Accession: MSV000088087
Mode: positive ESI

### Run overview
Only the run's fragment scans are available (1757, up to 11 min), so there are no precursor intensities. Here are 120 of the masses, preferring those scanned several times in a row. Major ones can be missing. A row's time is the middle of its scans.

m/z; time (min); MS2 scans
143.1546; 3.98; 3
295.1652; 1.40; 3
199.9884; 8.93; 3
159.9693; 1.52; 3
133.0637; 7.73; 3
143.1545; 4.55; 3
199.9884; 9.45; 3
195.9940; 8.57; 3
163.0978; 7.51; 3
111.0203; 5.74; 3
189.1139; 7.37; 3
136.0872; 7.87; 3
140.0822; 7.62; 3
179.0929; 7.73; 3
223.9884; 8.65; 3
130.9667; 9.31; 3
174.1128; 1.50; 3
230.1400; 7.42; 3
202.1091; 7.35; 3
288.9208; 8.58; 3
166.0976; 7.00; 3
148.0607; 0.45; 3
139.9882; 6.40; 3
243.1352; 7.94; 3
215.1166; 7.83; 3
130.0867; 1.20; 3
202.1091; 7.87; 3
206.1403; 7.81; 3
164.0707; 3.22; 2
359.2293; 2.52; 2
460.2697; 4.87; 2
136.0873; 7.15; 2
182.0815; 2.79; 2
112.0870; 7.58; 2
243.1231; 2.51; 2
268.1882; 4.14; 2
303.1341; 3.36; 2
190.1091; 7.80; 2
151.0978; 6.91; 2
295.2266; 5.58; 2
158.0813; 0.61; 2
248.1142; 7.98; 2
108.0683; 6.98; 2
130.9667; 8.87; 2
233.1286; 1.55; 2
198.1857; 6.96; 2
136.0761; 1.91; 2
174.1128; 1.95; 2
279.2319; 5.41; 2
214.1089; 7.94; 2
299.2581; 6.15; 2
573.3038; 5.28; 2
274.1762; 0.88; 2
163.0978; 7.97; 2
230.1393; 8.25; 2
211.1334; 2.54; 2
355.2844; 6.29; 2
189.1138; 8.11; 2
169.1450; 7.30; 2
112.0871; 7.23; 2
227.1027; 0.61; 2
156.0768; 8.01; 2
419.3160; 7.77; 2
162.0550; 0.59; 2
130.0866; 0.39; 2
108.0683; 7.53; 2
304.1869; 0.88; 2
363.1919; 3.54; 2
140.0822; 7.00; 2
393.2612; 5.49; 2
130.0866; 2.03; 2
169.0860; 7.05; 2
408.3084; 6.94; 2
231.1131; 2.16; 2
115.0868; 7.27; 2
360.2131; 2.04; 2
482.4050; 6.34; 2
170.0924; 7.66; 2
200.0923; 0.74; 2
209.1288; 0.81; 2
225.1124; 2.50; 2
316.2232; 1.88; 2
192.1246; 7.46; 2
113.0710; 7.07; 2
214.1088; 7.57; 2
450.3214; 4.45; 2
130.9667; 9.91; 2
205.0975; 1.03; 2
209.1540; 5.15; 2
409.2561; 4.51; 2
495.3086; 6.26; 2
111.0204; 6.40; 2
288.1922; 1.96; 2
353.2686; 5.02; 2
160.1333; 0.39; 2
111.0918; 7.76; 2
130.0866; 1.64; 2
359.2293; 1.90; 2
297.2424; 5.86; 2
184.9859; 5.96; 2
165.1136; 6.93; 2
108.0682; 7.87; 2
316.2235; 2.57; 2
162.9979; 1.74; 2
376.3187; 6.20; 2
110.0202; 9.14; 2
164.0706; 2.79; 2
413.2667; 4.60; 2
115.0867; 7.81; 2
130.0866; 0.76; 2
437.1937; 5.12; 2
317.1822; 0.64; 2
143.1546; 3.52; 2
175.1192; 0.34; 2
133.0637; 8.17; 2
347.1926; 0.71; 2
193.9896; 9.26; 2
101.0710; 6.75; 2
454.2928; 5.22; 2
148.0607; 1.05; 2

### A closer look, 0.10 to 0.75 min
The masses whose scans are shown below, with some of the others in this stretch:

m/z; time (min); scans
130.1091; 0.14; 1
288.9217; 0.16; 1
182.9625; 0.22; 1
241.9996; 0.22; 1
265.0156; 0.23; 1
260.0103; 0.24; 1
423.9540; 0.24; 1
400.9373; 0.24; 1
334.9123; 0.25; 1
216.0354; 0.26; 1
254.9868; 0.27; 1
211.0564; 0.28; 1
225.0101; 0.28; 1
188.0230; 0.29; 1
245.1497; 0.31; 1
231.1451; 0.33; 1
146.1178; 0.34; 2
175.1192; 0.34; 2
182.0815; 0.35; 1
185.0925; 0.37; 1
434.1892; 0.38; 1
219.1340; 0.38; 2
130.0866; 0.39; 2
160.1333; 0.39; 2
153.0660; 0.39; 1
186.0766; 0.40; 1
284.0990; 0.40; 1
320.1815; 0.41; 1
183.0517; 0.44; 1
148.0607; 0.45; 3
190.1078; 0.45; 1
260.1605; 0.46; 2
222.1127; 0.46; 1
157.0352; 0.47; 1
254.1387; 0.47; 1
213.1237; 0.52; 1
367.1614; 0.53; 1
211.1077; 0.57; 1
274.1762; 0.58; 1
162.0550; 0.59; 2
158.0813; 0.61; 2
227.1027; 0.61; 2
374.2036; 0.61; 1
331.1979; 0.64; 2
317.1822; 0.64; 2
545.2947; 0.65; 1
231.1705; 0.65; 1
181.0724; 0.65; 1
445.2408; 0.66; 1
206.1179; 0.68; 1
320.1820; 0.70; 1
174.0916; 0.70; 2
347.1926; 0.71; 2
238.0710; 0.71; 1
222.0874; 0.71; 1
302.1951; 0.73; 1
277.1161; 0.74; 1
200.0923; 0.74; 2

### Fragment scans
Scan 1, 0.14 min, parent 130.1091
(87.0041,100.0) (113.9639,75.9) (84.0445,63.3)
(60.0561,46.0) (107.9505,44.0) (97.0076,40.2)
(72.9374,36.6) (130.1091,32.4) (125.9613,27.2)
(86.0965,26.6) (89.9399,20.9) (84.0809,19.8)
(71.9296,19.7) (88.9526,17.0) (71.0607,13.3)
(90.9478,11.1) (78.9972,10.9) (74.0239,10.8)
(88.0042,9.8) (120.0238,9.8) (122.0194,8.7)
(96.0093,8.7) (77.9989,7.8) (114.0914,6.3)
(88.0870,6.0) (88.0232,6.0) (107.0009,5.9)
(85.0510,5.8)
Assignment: Ion C4H12N5+, likely [M+H]+ of C4H11N5; structure open. Much of the strong signal is not assigned to this ion.

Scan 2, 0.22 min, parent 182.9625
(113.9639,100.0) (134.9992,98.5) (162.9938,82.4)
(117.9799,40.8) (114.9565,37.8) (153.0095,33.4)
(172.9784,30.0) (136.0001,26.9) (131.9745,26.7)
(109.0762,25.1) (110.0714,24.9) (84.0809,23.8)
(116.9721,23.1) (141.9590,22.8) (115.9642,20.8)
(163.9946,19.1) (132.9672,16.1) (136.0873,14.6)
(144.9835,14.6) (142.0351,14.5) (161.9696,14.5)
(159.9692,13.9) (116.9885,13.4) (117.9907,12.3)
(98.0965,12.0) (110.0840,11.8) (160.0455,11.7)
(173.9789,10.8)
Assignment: Unassigned.

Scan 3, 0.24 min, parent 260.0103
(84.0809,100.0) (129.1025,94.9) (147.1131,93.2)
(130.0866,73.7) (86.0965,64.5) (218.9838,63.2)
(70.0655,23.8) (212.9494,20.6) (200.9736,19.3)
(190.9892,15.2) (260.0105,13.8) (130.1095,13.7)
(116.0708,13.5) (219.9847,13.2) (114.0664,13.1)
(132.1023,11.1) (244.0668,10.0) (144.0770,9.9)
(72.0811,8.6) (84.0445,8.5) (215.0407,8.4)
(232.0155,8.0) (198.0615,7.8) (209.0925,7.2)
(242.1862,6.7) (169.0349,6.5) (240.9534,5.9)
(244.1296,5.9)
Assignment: No annotation.

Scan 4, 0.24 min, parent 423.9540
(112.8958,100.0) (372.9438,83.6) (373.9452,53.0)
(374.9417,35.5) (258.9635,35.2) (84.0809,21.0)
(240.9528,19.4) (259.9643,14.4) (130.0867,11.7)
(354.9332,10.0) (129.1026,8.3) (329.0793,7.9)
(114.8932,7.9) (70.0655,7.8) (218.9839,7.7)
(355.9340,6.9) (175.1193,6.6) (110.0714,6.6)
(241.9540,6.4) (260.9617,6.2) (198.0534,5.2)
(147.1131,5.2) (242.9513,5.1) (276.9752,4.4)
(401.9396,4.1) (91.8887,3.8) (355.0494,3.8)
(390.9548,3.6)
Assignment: Likely inorganic or metal-containing ion. Confidence 0.80.

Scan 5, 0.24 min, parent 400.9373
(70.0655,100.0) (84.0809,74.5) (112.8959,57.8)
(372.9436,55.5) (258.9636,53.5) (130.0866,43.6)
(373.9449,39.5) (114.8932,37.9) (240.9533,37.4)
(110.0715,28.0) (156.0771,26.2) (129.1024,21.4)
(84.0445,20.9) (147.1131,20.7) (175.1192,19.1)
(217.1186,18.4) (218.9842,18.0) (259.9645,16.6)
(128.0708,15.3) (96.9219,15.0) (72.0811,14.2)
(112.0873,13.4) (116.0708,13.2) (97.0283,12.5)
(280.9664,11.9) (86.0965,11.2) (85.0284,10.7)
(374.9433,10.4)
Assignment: Precursor loses CO to 372.9436. Small ions: 156.0771 C6H10N3O2+, 147.1131 C6H15N2O2+, 130.0866 C6H12NO2+, 129.1024 C6H13N2O+, 128.0708 C6H10NO2+, 116.0708 C5H10NO2+, 112.0873 C5H10N3+, 110.0715 C5H8N3+, 97.0283 C5H5O2+, 86.0965 C5H12N+, 85.0284 C4H5O2+, 84.0809 C5H10N+, 84.0445 C4H6NO+, 72.0811 C4H10N+, 70.0655 C4H8N+.

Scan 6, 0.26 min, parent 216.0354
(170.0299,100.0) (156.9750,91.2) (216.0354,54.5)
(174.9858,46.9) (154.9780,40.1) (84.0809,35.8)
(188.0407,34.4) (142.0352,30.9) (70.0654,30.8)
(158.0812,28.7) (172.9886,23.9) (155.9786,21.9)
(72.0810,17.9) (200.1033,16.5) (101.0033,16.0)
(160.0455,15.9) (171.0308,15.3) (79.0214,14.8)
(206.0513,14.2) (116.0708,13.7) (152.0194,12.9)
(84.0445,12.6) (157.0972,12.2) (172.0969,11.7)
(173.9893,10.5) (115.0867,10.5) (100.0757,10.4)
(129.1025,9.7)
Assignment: Precursor loses CO to 188.0407, CH2O2 to 170.0299, CH2O2 + H2O to 152.0194, C2H2O3 to 142.0352.

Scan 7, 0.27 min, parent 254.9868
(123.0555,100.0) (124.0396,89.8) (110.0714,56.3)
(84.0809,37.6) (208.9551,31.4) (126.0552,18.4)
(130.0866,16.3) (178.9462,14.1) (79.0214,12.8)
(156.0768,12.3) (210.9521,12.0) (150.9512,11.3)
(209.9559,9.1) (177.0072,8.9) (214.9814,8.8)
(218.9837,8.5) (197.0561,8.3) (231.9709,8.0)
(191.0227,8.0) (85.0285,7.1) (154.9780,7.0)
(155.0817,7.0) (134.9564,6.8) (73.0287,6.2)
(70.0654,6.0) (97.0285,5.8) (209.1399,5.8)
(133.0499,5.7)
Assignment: No confident match or formula.

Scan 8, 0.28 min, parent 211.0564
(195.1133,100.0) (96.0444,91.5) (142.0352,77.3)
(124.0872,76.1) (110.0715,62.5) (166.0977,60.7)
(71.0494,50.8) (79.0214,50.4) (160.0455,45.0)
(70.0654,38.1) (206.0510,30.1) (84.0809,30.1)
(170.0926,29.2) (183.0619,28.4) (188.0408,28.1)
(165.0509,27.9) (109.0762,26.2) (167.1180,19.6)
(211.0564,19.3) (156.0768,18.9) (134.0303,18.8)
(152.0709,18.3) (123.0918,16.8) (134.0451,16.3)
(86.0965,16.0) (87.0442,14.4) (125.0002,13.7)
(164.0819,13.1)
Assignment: Precursor loses CO to 183.0619, CH2O2 to 165.0509. Small ions: 156.0768 C6H10N3O2+, 87.0442 C4H7O2+, 71.0494 C4H7O+.

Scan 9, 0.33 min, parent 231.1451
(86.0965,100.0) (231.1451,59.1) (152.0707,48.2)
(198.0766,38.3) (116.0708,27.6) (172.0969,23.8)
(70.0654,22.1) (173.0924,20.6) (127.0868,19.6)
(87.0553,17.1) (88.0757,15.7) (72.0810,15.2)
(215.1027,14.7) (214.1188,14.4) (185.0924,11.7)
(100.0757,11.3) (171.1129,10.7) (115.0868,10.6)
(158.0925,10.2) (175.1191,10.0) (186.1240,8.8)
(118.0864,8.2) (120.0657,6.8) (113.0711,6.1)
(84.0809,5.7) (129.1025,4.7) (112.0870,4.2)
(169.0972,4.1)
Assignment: Ion C9H19N4O3+, likely [M+H]+ of C9H18N4O3; structure open. Confidence 0.82. Class: Carboxylic acids and derivatives.
Fragment ions:
- m/z 231.1451 precursor
- m/z 214.1188 C9H16N3O3+ (loss of NH3)
- m/z 186.1240 C8H16N3O2+ (loss of CH3NO)
- m/z 185.0924 C8H13N2O3+ (loss of CH6N2)
- m/z 175.1191 C6H15N4O2+ (loss of C3H4O)
- m/z 173.0924 C7H13N2O3+ (loss of C2H6N2)
- m/z 172.0969 C8H14NO3+ (loss of CH5N3)
- m/z 171.1129 C8H15N2O2+ (loss of CH4N2O)
- m/z 169.0972 C8H13N2O2+ (loss of CH6N2O)
- m/z 158.0925 C6H12N3O2+ (loss of C3H7NO)
- m/z 152.0707 C8H10NO2+
- m/z 129.1025 C6H13N2O+ (loss of C3H6N2O2)
- m/z 127.0868 C6H11N2O+ (loss of C3H8N2O2)
- m/z 120.0657 C4H10NO3+ (loss of C5H9N3)
- m/z 118.0864 C5H12NO2+ (loss of C4H7N3O)
- m/z 116.0708 C5H10NO2+ (loss of C4H9N3O)
- m/z 115.0868 C5H11N2O+ (loss of C4H8N2O2)
- m/z 113.0711 C5H9N2O+ (loss of C4H10N2O2)
- m/z 112.0870 C5H10N3+ (loss of C4H9NO3)
- m/z 100.0757 C5H10NO+ (loss of C4H9N3O2)
- m/z 88.0757 C4H10NO+ (loss of C5H9N3O2)
- m/z 87.0553 C3H7N2O+ (loss of C6H12N2O2)
- m/z 86.0965 C5H12N+ (loss of C4H7N3O3)
- m/z 84.0809 C5H10N+ (loss of C4H9N3O3)
- m/z 72.0810 C4H10N+ (loss of C5H9N3O3)
- m/z 70.0654 C4H8N+ (loss of C5H11N3O3)

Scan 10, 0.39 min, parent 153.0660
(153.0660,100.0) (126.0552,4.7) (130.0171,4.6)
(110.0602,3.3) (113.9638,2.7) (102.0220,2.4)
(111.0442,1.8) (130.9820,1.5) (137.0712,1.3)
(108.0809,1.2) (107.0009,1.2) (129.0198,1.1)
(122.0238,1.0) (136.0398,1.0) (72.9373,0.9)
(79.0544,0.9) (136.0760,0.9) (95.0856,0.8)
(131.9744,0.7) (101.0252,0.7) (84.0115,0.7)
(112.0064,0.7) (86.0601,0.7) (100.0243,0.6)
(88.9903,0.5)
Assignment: [M+H]+ of C7H8N2O2; best candidate, uncertain: N1-Methyl-2-pyridone-5-carboxamide, Cn1cc(C(N)=O)ccc1=O.

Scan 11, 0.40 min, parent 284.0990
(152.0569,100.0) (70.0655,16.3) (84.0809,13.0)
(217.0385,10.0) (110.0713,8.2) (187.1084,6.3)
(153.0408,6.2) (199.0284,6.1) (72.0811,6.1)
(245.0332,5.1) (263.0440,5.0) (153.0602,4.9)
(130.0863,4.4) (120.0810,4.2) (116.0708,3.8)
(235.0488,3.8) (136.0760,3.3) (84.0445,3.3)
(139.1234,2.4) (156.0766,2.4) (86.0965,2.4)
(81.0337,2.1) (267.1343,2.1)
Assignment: [M+H]+ of C10H13N5O5; best candidate, uncertain: Guanosine, Nc1nc2c(ncn2C2OC(CO)C(O)C2O)c(=O)[nH]1. Confidence 0.63. Class: Purine nucleosides.
Fragment ions:
- m/z 153.0408 C5H5N4O2+ (loss of C5H9NO3)
- m/z 152.0569 C5H6N5O+ (loss of C5H8O4)
- m/z 130.0863 C6H12NO2+ (loss of C4H2N4O3)
- m/z 120.0810 C8H10N+ (loss of C2H4N4O5)
- m/z 110.0713 C5H8N3+ (loss of C5H6N2O5)
- m/z 84.0809 C5H10N+
- m/z 72.0811 C4H10N+
- m/z 70.0655 C4H8N+
Chance of each structure for C10H13N5O5 [M+H]+:
- Guanosine, Nc1nc2c(ncn2C2OC(CO)C(O)C2O)c(=O)[nH]1, p=63%
- other, p=37%

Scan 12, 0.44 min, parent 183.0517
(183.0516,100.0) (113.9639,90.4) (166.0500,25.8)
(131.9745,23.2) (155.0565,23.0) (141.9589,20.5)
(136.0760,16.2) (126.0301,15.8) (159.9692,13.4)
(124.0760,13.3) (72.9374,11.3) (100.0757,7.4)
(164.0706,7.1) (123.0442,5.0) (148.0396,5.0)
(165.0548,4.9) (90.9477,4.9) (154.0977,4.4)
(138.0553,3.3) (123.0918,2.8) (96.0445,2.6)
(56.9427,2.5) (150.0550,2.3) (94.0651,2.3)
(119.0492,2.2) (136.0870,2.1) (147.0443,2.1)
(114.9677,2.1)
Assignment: Tentative composition C6H7N4O3+. Much of the strong signal is not assigned to this ion.

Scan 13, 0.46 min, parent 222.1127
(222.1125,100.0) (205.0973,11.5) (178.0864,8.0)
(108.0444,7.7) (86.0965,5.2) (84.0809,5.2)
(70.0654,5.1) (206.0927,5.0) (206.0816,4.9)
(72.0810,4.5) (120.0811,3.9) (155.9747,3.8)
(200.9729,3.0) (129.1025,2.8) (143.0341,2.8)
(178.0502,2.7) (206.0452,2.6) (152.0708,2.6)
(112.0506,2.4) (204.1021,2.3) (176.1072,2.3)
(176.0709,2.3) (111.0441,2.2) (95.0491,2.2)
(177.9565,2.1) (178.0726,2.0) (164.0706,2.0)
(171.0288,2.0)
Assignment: Ion C12H16NO3+, likely [M+H]+ of C12H15NO3; structure open. Confidence 0.77.
Fragment ions:
- m/z 222.1125 precursor
- m/z 206.0816 C11H12NO3+ (loss of CH4)
- m/z 204.1021 C12H14NO2+ (loss of H2O)
- m/z 178.0864 C10H12NO2+ (loss of C2H4O)
- m/z 178.0502 C9H8NO3+ (loss of C3H8)
- m/z 176.1072 C11H14NO+ (loss of CH2O2)
- m/z 176.0709 C10H10NO2+ (loss of C2H6O)
- m/z 164.0706 C9H10NO2+ (loss of C3H6O)
- m/z 152.0708 C8H10NO2+ (loss of C4H6O)
- m/z 120.0811 C8H10N+ (loss of C4H6O3)
- m/z 111.0441 C6H7O2+ (loss of C6H9NO)
- m/z 108.0444 C6H6NO+ (loss of C6H10O2)
- m/z 95.0491 C6H7O+ (loss of C6H9NO2)
- m/z 86.0965 C5H12N+ (loss of C7H4O3)
- m/z 84.0809 C5H10N+ (loss of C7H6O3)
- m/z 72.0810 C4H10N+ (loss of C8H6O3)
- m/z 70.0654 C4H8N+ (loss of C8H8O3)

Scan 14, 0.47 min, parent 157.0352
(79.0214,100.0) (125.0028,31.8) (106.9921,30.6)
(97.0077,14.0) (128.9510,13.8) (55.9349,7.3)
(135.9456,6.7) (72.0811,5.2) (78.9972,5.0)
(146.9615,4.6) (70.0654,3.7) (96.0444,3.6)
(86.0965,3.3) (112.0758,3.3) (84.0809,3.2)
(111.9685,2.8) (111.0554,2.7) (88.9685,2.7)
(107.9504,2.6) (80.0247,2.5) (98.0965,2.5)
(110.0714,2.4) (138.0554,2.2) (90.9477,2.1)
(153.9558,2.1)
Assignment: Tentative composition C4H13O2S2+. Confidence 0.51.
Fragment ions:
- m/z 79.0214 C2H7OS+ (loss of C2H6OS)

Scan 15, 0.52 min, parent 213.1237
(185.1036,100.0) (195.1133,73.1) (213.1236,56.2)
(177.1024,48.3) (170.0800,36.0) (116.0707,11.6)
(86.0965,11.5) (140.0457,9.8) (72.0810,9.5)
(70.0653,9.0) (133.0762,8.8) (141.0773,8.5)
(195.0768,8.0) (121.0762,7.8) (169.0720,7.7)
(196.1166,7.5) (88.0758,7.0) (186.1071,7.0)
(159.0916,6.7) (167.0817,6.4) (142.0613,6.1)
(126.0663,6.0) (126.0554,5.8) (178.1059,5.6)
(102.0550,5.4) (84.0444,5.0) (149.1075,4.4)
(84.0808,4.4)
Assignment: Ion C10H17N2O3+, likely [M+H]+ of C10H16N2O3; structure open. Confidence 0.96.
Fragment ions:
- m/z 213.1236 precursor
- m/z 195.1133 C10H15N2O2+ (loss of H2O)
- m/z 177.1024 C10H13N2O+ (loss of 2 H2O)
- m/z 167.0817 C8H11N2O2+ (loss of C2H6O)
- m/z 159.0916 C10H11N2+ (loss of 3 H2O)
- m/z 149.1075 C9H13N2+ (loss of CH2O2 + H2O)
- m/z 133.0762 C8H9N2+
- m/z 126.0554 C6H8NO2+ (loss of C4H9NO)
- m/z 121.0762 C7H9N2+ (loss of C3H8O3)
- m/z 116.0707 C5H10NO2+ (loss of C5H7NO)
- m/z 102.0550 C4H8NO2+ (loss of C6H9NO)
- m/z 88.0758 C4H10NO+ (loss of C6H7NO2)
- m/z 86.0965 C5H12N+ (loss of C5H5NO3)
- m/z 84.0808 C5H10N+ (loss of C5H7NO3)
- m/z 84.0444 C4H6NO+ (loss of C6H11NO2)
- m/z 72.0810 C4H10N+ (loss of C6H7NO3)
- m/z 70.0653 C4H8N+ (loss of C6H9NO3)
Chance of each structure for C10H16N2O3 [M+H]+:
- OCCc1cnc(CCO)c(CCO)n1 (in silico), p=16%
- other, p=84%

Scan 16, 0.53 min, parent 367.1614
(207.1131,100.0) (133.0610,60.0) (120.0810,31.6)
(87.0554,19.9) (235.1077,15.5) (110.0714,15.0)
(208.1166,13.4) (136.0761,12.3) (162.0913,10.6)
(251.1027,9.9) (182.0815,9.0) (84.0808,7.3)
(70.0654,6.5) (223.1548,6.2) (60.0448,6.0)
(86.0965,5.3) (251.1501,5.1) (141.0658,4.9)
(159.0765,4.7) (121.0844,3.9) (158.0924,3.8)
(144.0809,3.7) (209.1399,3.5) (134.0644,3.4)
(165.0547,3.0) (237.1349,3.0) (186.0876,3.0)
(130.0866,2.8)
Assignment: [M+H]+ of C16H22N4O6; a weak lead is Ser-Phe-Asn, NC(=O)CC(NC(=O)C(Cc1ccccc1)NC(=O)C(N)CO)C(=O)O or something close to it. Confidence 0.55. Class: Polypeptides.
Fragment ions:
- m/z 251.1027 C12H15N2O4+ (loss of C4H8N2O2)
- m/z 235.1077 C12H15N2O3+ (loss of C4H8N2O3)
- m/z 207.1131 C11H15N2O2+ (loss of C5H8N2O4)
- m/z 182.0815 C9H12NO3+ (loss of C7H11N3O3)
- m/z 162.0913 C10H12NO+
- m/z 159.0765 C6H11N2O3+
- m/z 141.0658 C6H9N2O2+
- m/z 136.0761 C8H10NO+
- m/z 133.0610 C4H9N2O3+
- m/z 120.0810 C8H10N+
- m/z 110.0714 C5H8N3+
- m/z 87.0554 C3H7N2O+
- m/z 86.0965 C5H12N+
- m/z 84.0808 C5H10N+
- m/z 70.0654 C4H8N+
- m/z 60.0448 C2H6NO+

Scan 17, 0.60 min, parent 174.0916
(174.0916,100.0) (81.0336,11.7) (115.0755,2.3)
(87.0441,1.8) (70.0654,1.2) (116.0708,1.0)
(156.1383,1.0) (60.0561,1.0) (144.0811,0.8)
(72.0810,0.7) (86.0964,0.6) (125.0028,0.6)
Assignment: Tentative composition C11H12NO+. Confidence 0.51.
Fragment ions:
- m/z 174.0916 precursor
- m/z 144.0811 C10H10N+ (loss of CH2O)
- m/z 81.0336 C5H5O+ (loss of C6H7N)
- m/z 70.0654 C4H8N+ (loss of C7H4O)

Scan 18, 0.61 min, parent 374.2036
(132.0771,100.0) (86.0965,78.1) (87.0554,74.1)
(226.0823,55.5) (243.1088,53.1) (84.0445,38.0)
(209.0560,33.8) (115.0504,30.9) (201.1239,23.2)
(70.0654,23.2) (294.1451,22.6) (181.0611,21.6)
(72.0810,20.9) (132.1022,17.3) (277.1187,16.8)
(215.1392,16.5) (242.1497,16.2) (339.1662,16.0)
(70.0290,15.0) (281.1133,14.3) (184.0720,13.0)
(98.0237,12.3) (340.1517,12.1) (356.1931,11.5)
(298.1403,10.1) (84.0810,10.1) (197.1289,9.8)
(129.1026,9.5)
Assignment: [M+H]+ of C15H27N5O6; a weak lead is Asn-Gln-Ile, CCC(C)C(NC(=O)C(CCC(N)=O)NC(=O)C(N)CC(N)=O)C(=O)O or something close to it. Confidence 0.51. Class: Polypeptides.
Fragment ions:
- m/z 356.1931 C15H26N5O5+ (loss of H2O)
- m/z 339.1662 C15H23N4O5+ (loss of H2O + NH3)
- m/z 298.1403 C13H20N3O5+ (loss of C2H8N2O)
- m/z 294.1451 C14H20N3O4+
- m/z 281.1133 C13H17N2O5+
- m/z 277.1187 C14H17N2O4+
- m/z 243.1088 C9H15N4O4+ (loss of C6H13NO2)
- m/z 242.1497 C11H20N3O3+ (loss of C4H8N2O3)
- m/z 226.0823 C9H12N3O4+ (loss of C6H16N2O2)
- m/z 215.1392 C10H19N2O3+ (loss of C5H9N3O3)
- m/z 201.1239 C9H17N2O3+ (loss of C6H11N3O3)
- m/z 197.1289 C10H17N2O2+ (loss of C5H11N3O4)
- m/z 181.0611 C8H9N2O3+ (loss of C7H19N3O3)
- m/z 132.1022 C6H14NO2+
- m/z 132.0771 C4H10N3O2+
- m/z 129.1026 C6H13N2O+
- m/z 115.0504 C4H7N2O2+
- m/z 98.0237 C4H4NO2+
- m/z 87.0554 C3H7N2O+
- m/z 86.0965 C5H12N+
- m/z 84.0810 C5H10N+
- m/z 84.0445 C4H6NO+
- m/z 72.0810 C4H10N+
- m/z 70.0654 C4H8N+
- m/z 70.0290 C3H4NO+
Chance of each structure for C15H27N5O6 [M+H]+:
- Asn-Gln-Ile, CCC(C)C(NC(=O)C(CCC(N)=O)NC(=O)C(N)CC(N)=O)C(=O)O, p=20%
- Asn-Gln-Leu, CC(C)CC(NC(=O)C(CCC(N)=O)NC(=O)C(N)CC(N)=O)C(=O)O, p=11%
- other, p=69%

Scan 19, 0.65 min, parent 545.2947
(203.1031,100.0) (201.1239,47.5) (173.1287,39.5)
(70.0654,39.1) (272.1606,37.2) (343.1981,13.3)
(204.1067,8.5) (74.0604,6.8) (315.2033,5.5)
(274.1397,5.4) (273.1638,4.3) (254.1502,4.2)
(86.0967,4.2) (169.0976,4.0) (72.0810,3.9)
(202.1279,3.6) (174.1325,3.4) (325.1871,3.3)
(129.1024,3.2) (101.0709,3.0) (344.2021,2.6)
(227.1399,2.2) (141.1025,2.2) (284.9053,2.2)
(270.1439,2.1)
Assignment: Ion C23H41N6O9+, likely [M+H]+ of C23H40N6O9; structure open. Confidence 0.87. Class: Polypeptides.
Fragment ions:
- m/z 343.1981 C15H27N4O5+
- m/z 315.2033 C14H27N4O4+
- m/z 274.1397 C11H20N3O5+
- m/z 272.1606 C12H22N3O4+
- m/z 254.1502 C12H20N3O3+
- m/z 203.1031 C8H15N2O4+
- m/z 201.1239 C9H17N2O3+
- m/z 173.1287 C8H17N2O2+
- m/z 86.0967 C5H12N+
- m/z 74.0604 C3H8NO+
- m/z 70.0654 C4H8N+
Chance of each structure for C23H40N6O9 [M+H]+:
- CC(NC(=O)C(NC(=O)C(N)C(C)O)C(C)C)C(=O)NC(C)C(=O)N1CCCC1C(=O)NC(CO)C(=O)O, p=46%
- other, p=54%

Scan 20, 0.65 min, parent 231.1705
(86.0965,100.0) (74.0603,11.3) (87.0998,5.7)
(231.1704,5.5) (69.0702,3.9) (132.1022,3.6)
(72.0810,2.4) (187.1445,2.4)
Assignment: [M+H]+ of C11H22N2O3; a weak lead is H-Ile-Val-OH, CCC(C)C(N)C(=O)NC(C(=O)O)C(C)C or something close to it. Confidence 0.52. Class: Carboxylic acids and derivatives.
Fragment ions:
- m/z 231.1704 precursor
- m/z 86.0965 C5H12N+ (loss of C6H11NO3)
- m/z 74.0603 C3H8NO+ (loss of C8H15NO2)

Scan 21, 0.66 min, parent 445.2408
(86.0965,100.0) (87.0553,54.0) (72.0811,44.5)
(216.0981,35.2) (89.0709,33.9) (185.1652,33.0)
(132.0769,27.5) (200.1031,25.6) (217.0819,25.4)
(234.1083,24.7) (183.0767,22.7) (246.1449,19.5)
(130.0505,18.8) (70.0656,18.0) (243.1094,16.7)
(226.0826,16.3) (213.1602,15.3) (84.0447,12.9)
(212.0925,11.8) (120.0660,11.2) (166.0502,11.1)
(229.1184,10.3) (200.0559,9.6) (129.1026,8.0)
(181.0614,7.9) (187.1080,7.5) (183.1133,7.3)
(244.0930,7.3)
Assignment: Ion C18H33N6O7+, likely [M+H]+ of C18H32N6O7; structure open. A better scan would help confirm this. Confidence 0.90.
Fragment ions:
- m/z 246.1449 C10H20N3O4+ (loss of C8H13N3O3)
- m/z 244.0930 C9H14N3O5+
- m/z 243.1094 C9H15N4O4+
- m/z 234.1083 C8H16N3O5+
- m/z 229.1184 C10H17N2O4+
- m/z 226.0826 C9H12N3O4+
- m/z 217.0819 C8H13N2O5+
- m/z 216.0981 C8H14N3O4+
- m/z 213.1602 C11H21N2O2+
- m/z 200.1031 C8H14N3O3+
- m/z 200.0559 C8H10NO5+
- m/z 187.1080 C8H15N2O3+
- m/z 185.1652 C10H21N2O+
- m/z 183.1133 C9H15N2O2+
- m/z 183.0767 C8H11N2O3+
- m/z 181.0614 C8H9N2O3+
- m/z 166.0502 C8H8NO3+
- m/z 132.0769 C4H10N3O2+
- m/z 130.0505 C5H8NO3+
- m/z 129.1026 C6H13N2O+
- m/z 120.0660 C4H10NO3+
- m/z 89.0709 C3H9N2O+
- m/z 87.0553 C3H7N2O+
- m/z 86.0965 C5H12N+
- m/z 84.0447 C4H6NO+
- m/z 72.0811 C4H10N+
- m/z 70.0656 C4H8N+

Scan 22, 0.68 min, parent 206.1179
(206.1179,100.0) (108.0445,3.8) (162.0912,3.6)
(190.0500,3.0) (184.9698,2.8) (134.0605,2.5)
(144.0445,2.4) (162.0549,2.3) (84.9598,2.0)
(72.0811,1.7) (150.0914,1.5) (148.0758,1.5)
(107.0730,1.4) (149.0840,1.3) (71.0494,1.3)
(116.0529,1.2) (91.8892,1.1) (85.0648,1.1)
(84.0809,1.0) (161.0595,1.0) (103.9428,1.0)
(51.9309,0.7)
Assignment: Ion C12H16NO2+, likely [M+H]+ of C12H15NO2; structure open. Confidence 0.72.
Fragment ions:
- m/z 206.1179 precursor
- m/z 162.0912 C10H12NO+ (loss of C2H4O)
- m/z 162.0549 C9H8NO2+ (loss of C3H8)
- m/z 161.0595 C10H9O2+ (loss of C2H7N)
- m/z 150.0914 C9H12NO+ (loss of C3H4O)
- m/z 149.0840 C9H11NO+•
- m/z 148.0758 C9H10NO+ (loss of C3H6O)
- m/z 144.0445 C9H6NO+
- m/z 134.0605 C8H8NO+ (loss of C4H8O)
- m/z 108.0445 C6H6NO+ (loss of C6H10O)
- m/z 107.0730 C7H9N+•
- m/z 85.0648 C5H9O+ (loss of C7H7NO)
- m/z 84.0809 C5H10N+ (loss of C7H6O2)
- m/z 72.0811 C4H10N+ (loss of C8H6O2)
- m/z 71.0494 C4H7O+ (loss of C8H9NO)

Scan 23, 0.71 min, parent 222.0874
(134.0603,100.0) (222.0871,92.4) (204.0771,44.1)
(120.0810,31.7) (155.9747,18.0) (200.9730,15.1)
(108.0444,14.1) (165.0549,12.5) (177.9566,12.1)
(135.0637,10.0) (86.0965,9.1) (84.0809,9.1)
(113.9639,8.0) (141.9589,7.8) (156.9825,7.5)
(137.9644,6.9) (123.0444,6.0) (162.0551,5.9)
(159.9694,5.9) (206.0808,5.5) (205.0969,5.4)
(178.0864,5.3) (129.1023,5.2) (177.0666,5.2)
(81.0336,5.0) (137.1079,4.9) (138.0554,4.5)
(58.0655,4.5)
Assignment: Tentative composition C10H12N3O3+. Confidence 0.69.
Fragment ions:
- m/z 222.0871 precursor
- m/z 204.0771 C10H10N3O2+ (loss of H2O)
- m/z 177.0666 C9H9N2O2+ (loss of CH3NO)
- m/z 165.0549 C9H9O3+ (loss of CH3N3)
- m/z 162.0551 C9H8NO2+ (loss of CH4N2O)
- m/z 138.0554 C7H8NO2+ (loss of C3H4N2O)
- m/z 134.0603 C8H8NO+ (loss of C2H4N2O2)
- m/z 123.0444 C7H7O2+ (loss of C3H5N3O)
- m/z 120.0810 C8H10N+ (loss of C2H2N2O3)
- m/z 108.0444 C6H6NO+ (loss of C4H6N2O2)
- m/z 81.0336 C5H5O+ (loss of C5H7N3O2)
- m/z 58.0655 C3H8N+ (loss of C7H4N2O3)

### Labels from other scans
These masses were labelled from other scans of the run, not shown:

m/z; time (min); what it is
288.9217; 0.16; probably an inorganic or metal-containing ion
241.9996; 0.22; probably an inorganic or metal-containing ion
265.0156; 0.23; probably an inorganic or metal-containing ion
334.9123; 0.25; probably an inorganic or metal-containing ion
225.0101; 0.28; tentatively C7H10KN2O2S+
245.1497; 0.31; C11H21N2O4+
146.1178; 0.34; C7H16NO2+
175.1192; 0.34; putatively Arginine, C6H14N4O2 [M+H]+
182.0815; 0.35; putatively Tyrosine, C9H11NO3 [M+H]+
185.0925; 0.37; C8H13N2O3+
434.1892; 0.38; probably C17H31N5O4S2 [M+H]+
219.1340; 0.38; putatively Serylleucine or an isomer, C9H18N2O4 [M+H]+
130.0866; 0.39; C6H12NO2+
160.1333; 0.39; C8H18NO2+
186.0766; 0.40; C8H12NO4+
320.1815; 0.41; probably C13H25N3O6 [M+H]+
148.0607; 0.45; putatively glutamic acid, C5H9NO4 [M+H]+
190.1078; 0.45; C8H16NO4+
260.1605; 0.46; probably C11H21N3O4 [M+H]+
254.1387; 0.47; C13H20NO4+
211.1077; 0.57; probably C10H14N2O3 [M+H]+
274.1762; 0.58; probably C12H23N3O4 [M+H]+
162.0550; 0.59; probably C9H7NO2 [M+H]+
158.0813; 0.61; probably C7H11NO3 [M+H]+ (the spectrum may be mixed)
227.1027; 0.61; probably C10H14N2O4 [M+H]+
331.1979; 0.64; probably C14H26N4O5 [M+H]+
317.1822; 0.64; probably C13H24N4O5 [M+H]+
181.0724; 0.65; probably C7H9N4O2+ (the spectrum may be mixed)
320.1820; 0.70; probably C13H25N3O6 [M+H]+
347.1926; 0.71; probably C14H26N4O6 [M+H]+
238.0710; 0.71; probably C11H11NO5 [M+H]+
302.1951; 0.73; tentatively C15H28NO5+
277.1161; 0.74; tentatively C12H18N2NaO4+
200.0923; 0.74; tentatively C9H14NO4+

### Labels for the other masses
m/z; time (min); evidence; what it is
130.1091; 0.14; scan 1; probably C4H11N5 [M+H]+ (the spectrum may be mixed)
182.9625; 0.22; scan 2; unlabelled
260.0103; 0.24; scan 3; unlabelled
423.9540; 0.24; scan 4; probably an inorganic or metal-containing ion
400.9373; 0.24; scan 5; unlabelled
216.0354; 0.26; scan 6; unlabelled
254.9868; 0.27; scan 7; unlabelled
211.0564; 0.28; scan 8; unlabelled
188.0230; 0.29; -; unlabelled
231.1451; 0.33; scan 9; probably C9H18N4O3 [M+H]+
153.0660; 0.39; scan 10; tentatively N1-Methyl-2-pyridone-5-carboxamide, C7H8N2O2 [M+H]+
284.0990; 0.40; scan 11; tentatively Guanosine, C10H13N5O5 [M+H]+
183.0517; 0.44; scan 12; tentatively C6H7N4O3+ (the spectrum may be mixed)
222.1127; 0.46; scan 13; probably C12H15NO3 [M+H]+
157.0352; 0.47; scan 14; tentatively C4H13O2S2+
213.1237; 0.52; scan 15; probably C10H16N2O3 [M+H]+
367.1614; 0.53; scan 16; tentatively Ser-Phe-Asn or an isomer, C16H22N4O6 [M+H]+
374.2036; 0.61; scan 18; tentatively Asn-Gln-Ile or an isomer, C15H27N5O6 [M+H]+
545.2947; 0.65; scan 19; probably C23H40N6O9 [M+H]+
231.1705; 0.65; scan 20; tentatively H-Ile-Val-OH or an isomer, C11H22N2O3 [M+H]+
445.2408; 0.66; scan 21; probably C18H32N6O7 [M+H]+
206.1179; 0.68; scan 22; probably C12H15NO2 [M+H]+
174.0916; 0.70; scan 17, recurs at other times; tentatively C11H12NO+ (perhaps background, or a peak's tail)
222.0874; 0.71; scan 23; tentatively C10H12N3O3+